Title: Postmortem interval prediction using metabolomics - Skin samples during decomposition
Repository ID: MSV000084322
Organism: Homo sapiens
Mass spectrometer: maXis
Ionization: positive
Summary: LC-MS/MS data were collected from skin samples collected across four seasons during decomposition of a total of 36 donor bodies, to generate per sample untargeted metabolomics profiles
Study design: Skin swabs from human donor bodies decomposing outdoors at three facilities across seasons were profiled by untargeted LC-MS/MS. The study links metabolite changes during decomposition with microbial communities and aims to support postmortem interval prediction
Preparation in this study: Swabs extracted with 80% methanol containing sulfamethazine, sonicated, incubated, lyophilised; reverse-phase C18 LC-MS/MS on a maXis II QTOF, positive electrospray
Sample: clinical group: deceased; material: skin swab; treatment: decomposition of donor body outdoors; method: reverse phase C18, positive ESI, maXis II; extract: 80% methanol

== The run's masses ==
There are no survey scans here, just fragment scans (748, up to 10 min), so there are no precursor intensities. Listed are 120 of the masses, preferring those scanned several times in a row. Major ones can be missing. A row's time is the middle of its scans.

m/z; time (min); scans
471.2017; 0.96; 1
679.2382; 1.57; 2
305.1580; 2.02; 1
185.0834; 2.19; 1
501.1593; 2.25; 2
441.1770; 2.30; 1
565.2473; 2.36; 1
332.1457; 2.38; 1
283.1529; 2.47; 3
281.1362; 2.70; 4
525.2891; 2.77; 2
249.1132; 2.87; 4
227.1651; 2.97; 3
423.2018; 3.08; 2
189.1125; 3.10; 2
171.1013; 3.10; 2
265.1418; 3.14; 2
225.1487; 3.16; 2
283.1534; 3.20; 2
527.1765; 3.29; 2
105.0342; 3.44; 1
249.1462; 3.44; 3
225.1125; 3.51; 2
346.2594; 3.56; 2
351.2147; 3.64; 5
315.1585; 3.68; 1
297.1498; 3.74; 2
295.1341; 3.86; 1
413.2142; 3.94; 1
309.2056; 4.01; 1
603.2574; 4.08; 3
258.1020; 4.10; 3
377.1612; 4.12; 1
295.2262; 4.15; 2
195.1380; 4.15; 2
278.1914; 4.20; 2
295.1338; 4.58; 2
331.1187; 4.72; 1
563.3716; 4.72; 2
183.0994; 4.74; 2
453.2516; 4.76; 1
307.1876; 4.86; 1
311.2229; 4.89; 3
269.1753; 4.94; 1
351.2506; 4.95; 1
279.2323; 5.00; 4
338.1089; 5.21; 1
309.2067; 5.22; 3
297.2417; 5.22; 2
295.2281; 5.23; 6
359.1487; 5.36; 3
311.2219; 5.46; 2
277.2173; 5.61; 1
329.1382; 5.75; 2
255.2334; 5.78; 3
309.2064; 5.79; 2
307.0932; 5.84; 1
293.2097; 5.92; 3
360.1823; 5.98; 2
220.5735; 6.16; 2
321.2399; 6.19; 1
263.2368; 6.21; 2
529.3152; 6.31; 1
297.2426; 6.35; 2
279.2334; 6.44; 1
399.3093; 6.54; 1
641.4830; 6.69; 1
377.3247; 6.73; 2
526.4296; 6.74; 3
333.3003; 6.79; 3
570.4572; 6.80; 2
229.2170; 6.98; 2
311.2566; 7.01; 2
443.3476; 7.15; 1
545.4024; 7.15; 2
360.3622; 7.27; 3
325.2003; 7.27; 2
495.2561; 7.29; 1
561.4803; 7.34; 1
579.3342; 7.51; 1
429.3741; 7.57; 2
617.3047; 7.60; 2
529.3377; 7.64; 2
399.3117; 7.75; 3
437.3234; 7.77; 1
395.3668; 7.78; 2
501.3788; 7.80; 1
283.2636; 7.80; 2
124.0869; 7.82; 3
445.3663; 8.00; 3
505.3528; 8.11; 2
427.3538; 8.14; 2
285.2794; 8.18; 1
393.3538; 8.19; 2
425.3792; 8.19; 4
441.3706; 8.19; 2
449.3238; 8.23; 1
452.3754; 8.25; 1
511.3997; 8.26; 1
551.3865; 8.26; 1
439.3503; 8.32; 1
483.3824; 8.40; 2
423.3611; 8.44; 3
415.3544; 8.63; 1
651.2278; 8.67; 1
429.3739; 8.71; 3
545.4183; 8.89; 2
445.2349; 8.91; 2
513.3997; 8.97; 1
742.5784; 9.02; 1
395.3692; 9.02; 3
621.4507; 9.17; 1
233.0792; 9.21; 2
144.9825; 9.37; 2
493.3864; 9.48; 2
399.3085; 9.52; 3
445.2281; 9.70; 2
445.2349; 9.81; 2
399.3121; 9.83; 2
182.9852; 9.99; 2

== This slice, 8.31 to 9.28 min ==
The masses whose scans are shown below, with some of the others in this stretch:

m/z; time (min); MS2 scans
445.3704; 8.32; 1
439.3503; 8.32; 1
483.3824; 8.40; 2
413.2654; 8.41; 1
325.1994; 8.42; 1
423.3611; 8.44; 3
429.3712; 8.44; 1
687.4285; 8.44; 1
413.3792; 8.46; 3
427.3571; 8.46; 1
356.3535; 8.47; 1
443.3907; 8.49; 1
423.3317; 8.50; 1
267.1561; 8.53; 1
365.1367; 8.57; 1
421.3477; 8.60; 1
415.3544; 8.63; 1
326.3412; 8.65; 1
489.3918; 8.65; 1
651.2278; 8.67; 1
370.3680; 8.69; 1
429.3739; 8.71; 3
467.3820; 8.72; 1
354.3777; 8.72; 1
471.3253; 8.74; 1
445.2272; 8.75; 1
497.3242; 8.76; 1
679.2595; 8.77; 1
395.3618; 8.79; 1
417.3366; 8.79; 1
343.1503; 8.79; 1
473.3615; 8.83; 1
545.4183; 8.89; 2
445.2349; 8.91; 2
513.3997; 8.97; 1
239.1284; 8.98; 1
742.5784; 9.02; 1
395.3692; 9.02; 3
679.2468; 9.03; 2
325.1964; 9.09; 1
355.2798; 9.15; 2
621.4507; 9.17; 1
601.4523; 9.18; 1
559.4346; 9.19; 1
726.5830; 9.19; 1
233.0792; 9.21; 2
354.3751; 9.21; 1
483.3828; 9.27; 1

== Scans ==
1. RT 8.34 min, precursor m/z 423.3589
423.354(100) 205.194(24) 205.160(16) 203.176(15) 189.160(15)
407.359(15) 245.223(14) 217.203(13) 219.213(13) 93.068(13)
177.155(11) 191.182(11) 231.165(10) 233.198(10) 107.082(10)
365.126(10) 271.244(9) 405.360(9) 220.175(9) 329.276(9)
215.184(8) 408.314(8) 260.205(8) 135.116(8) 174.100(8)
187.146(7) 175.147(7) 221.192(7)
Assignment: Tentative formulas, best first: C25H47N2O3+, score 0.09.

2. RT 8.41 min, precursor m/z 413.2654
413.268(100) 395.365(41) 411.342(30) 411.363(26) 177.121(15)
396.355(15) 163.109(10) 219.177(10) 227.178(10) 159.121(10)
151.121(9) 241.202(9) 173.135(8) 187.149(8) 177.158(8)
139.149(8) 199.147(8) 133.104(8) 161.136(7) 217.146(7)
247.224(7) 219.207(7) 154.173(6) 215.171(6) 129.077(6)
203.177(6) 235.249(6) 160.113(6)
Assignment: Ion formula probably C24H38NaO4+. A better scan would help confirm this.

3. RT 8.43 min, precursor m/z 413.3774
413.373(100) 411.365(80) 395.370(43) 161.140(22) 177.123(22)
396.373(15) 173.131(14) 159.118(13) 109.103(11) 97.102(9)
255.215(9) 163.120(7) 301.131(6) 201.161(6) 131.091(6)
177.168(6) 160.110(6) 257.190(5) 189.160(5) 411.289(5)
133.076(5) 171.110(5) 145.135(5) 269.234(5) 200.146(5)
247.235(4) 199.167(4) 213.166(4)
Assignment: Ion formula probably C29H49O+.

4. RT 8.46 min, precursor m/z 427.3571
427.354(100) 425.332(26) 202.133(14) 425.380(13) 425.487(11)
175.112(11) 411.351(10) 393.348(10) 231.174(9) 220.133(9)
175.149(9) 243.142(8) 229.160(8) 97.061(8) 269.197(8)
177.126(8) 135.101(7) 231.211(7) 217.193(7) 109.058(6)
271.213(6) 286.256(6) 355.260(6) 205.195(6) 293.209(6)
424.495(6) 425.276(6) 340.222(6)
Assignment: Ion formula probably C29H47O2+. A better scan would help confirm this.

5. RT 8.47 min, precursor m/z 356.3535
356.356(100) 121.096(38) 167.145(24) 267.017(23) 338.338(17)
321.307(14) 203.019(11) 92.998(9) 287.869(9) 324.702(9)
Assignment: Ion formula probably C22H46NO2+. A better scan would help confirm this.

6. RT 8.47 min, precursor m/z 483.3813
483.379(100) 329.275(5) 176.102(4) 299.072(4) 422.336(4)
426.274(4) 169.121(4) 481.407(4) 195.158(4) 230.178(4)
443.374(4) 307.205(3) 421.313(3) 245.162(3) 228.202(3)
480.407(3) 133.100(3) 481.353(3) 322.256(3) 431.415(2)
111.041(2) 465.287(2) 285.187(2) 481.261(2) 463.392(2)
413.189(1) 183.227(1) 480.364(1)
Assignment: Ion formula probably C30H52NaO3+. This ion alone may not settle the call.

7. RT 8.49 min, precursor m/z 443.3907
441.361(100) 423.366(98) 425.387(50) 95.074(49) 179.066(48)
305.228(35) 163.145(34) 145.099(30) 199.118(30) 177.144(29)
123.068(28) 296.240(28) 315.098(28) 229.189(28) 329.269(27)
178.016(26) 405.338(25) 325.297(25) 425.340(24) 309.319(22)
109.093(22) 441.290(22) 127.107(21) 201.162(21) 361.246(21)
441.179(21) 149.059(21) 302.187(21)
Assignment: Ion formula probably C30H51O2+. A better scan would help confirm this. Much of the strong signal is not assigned to this ion.

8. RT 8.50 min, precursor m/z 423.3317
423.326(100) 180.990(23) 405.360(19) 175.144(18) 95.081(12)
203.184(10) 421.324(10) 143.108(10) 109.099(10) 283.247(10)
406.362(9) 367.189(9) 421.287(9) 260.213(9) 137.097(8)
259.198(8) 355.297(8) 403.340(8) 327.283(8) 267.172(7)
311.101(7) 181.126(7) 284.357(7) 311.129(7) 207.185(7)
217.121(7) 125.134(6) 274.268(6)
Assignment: Fragments with one fitting formula: 143.108 C8H15O2+, 125.134 C9H17+.

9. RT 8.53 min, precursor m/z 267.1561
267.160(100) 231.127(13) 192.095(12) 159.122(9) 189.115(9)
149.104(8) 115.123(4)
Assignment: Ion formula probably C15H23O4+. A better scan would help confirm this.

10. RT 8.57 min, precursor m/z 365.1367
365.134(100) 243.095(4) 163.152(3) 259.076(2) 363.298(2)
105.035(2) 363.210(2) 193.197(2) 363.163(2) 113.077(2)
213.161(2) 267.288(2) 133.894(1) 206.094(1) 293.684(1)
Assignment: Ion formula probably C20H22NaO5+. This ion alone may not settle the call.

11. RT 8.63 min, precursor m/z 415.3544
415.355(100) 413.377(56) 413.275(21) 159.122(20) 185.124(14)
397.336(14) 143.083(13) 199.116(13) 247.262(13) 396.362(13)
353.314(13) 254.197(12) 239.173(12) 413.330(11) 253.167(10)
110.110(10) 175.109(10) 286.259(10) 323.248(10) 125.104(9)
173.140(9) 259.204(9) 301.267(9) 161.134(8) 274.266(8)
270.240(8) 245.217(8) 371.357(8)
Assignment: Ion formula probably C28H47O2+. A better scan would help confirm this. Much of the strong signal is not assigned to this ion.

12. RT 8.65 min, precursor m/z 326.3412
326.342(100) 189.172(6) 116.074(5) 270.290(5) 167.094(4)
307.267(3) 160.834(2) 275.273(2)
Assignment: The ion is C21H44NO+. A better scan would help confirm this.

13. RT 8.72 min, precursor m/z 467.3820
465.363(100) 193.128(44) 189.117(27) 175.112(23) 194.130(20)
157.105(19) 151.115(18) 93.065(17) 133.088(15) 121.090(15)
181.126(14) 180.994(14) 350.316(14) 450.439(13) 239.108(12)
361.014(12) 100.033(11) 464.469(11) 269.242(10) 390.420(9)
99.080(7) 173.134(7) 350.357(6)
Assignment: The ion is C30H52NaO2+. This ion alone may not settle the call. Much of the strong signal is not assigned to this ion.

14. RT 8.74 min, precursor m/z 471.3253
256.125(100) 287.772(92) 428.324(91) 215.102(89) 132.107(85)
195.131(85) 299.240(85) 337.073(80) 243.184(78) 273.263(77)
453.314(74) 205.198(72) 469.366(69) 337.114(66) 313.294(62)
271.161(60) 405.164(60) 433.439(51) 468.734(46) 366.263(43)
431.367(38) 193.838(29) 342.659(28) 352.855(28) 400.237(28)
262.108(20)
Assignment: Losses from the precursor: H2O to 453.314, HNCO to 428.324.

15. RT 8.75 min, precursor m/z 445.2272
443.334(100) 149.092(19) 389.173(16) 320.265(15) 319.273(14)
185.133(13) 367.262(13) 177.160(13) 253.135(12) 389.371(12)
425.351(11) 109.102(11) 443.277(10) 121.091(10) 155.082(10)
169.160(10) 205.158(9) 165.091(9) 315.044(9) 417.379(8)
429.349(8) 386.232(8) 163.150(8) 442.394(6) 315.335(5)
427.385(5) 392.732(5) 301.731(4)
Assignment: Fragments with one fitting formula: 169.160 C11H21O+, 163.150 C12H19+, 109.102 C8H13+.

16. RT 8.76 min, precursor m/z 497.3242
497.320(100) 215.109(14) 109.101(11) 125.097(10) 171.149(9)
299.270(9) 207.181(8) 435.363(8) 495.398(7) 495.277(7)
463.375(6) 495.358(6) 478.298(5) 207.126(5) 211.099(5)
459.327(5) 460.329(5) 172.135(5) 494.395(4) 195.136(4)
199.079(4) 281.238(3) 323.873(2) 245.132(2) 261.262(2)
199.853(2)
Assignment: Ion formula probably C29H46NaO5+. This ion alone may not settle the call.

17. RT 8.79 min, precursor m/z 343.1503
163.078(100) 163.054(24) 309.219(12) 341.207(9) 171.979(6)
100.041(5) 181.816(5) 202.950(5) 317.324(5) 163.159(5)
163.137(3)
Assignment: Ion formula probably C20H23O5+. A better scan would help confirm this. Much of the strong signal is not assigned to this ion.

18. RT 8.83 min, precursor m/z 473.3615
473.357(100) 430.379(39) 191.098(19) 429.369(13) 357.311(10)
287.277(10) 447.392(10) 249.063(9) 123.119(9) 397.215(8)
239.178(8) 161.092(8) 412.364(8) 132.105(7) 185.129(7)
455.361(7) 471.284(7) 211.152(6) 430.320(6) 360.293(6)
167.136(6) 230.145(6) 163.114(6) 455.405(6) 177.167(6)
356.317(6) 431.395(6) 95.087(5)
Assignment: Ion formula probably C30H49O4+. A better scan would help confirm this.

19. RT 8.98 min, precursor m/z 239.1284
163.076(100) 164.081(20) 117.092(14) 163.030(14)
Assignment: Likely formula C13H18O4 ([M+H]+, ion C13H19O4+). (p = 0.88). Likely class: Benzene and substituted derivatives. A better scan would help confirm this.
Structure candidates for C13H18O4 [M+H]+, most likely first:
- 1-(2-hydroxypropoxy)propan-2-yl benzoate, CC(O)COCC(C)OC(=O)c1ccccc1, p=0.29
- 3-(3-hydroxypropoxy)propyl benzoate, O=C(OCCCOCCCO)c1ccccc1, p=0.10
- 2-(2-hydroxypropoxy)propyl benzoate, CC(O)COC(C)COC(=O)c1ccccc1, p=0.05
- 1-(1-hydroxypropan-2-yloxy)propan-2-yl benzoate, CC(CO)OCC(C)OC(=O)c1ccccc1, p=0.05
- 2-(1-hydroxypropan-2-yloxy)propyl benzoate, CC(CO)OC(C)COC(=O)c1ccccc1, p=0.03
- something else, p=0.48
Fragment ions:
- 117.092: C6H13O2+ (C7H6O2 lost)
- 163.076: C10H11O2+ (C3H8O2 lost)

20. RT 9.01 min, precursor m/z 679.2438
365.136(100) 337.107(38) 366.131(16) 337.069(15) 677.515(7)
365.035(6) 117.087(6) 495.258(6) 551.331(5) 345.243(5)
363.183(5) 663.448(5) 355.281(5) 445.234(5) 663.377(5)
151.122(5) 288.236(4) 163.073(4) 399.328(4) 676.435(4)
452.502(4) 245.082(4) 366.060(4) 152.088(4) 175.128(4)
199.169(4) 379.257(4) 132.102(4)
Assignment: Ion formula probably C35H35N8O5S+. (p = 0.57).
Structure candidates for C35H34N8O5S [M+H]+, most likely first:
- [C-]#[N+]C(=Cc1cc2c(s1)-c1ccc(N(C)CCOC(=O)NCc3ccc(COc4nc(N)nc5nc[nH]c45)cc3)cc1C2(C)C)C(=O)OC, p=0.29
- COC(=O)C(C#N)=Cc1cc2c(s1)-c1ccc(N(C)CCOC(=O)NCc3ccc(COc4nc(N)nc5nc[nH]c45)cc3)cc1C2(C)C, p=0.10
- something else, p=0.61
Fragment ions:
- 151.122: C9H15N2+
- 163.073: C6H7N6+

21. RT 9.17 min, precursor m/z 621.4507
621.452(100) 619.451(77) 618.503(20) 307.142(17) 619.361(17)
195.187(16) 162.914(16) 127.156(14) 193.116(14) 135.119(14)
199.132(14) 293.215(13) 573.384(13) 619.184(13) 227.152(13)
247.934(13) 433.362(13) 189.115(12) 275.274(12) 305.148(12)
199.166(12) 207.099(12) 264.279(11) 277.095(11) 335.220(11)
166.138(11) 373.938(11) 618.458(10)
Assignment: Ion formula probably C38H62NaO5+. This ion alone may not settle the call. Much of the strong signal is not assigned to this ion.

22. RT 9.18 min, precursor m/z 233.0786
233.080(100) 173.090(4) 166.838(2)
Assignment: The ion is C11H14NaO4+. This ion alone may not settle the call.

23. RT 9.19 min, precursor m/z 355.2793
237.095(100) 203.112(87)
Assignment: Ion formula probably C21H39O4+. A better scan would help confirm this.

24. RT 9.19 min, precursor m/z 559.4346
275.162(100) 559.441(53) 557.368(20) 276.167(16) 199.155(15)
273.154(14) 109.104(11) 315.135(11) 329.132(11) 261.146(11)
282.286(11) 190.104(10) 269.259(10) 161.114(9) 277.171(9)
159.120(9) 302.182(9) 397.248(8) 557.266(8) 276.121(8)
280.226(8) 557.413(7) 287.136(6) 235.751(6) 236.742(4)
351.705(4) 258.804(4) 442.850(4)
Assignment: Ion formula probably C35H59O5+. A better scan would help confirm this.

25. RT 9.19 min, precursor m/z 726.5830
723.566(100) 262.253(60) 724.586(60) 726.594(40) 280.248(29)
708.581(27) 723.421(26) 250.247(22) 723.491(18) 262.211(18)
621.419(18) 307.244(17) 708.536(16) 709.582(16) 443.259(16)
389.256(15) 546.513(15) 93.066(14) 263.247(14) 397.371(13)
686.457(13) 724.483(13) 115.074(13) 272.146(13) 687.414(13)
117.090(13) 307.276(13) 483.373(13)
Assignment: Ion formula probably C42H80NO8+.

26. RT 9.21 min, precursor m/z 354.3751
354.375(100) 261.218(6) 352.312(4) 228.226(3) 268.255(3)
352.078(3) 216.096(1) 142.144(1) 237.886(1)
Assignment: Ion formula probably C23H48NO+. A better scan would help confirm this.

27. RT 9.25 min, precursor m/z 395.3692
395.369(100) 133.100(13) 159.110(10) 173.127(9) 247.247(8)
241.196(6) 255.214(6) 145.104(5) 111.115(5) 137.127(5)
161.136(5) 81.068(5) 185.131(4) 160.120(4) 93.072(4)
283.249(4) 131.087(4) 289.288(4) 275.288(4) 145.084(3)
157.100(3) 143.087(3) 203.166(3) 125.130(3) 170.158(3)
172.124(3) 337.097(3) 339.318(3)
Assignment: Ion formula probably C29H47+. A better scan would help confirm this.

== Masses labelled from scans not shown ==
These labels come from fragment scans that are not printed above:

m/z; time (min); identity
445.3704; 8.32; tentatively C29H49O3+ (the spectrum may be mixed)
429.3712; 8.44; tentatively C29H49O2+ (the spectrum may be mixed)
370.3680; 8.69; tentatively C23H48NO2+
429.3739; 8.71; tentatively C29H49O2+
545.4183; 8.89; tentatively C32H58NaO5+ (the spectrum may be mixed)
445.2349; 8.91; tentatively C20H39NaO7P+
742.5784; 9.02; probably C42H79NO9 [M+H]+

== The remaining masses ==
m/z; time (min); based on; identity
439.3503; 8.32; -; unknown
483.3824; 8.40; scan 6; tentatively C30H52NaO3+
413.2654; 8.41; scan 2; tentatively C24H38NaO4+
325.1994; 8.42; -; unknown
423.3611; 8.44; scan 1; unknown
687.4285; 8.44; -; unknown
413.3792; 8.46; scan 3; tentatively C29H49O+
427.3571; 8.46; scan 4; tentatively C29H47O2+
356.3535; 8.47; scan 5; tentatively C22H46NO2+
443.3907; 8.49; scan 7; tentatively C30H51O2+ (the spectrum may be mixed)
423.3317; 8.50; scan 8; unknown
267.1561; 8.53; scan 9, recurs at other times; tentatively C15H23O4+ (perhaps background, or a peak's tail)
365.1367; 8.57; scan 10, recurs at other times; tentatively C20H22NaO5+ (perhaps background, or a peak's tail)
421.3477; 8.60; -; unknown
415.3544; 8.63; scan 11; tentatively C28H47O2+ (the spectrum may be mixed)
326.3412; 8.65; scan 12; probably C21H44NO+
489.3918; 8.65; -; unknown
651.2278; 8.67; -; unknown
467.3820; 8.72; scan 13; probably C30H52NaO2+ (the spectrum may be mixed)
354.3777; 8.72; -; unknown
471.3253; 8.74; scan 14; unknown
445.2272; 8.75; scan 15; unknown
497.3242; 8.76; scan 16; tentatively C29H46NaO5+
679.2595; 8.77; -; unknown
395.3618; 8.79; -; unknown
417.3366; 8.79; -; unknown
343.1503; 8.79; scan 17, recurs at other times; tentatively C20H23O5+ (the spectrum may be mixed) (perhaps background, or a peak's tail)
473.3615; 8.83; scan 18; tentatively C30H49O4+
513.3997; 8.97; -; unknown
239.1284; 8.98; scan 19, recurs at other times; probably C13H18O4 [M+H]+ (perhaps background, or a peak's tail)
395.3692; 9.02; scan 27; tentatively C29H47+
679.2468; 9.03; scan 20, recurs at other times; tentatively C35H35N8O5S+ (perhaps background, or a peak's tail)
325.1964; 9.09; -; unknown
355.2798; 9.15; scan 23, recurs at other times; tentatively C21H39O4+ (perhaps background, or a peak's tail)
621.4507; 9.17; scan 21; tentatively C38H62NaO5+ (the spectrum may be mixed)
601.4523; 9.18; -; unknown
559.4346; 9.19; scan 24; tentatively C35H59O5+
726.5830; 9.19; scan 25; tentatively C42H80NO8+
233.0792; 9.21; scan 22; probably C11H14NaO4+
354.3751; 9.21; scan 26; tentatively C23H48NO+
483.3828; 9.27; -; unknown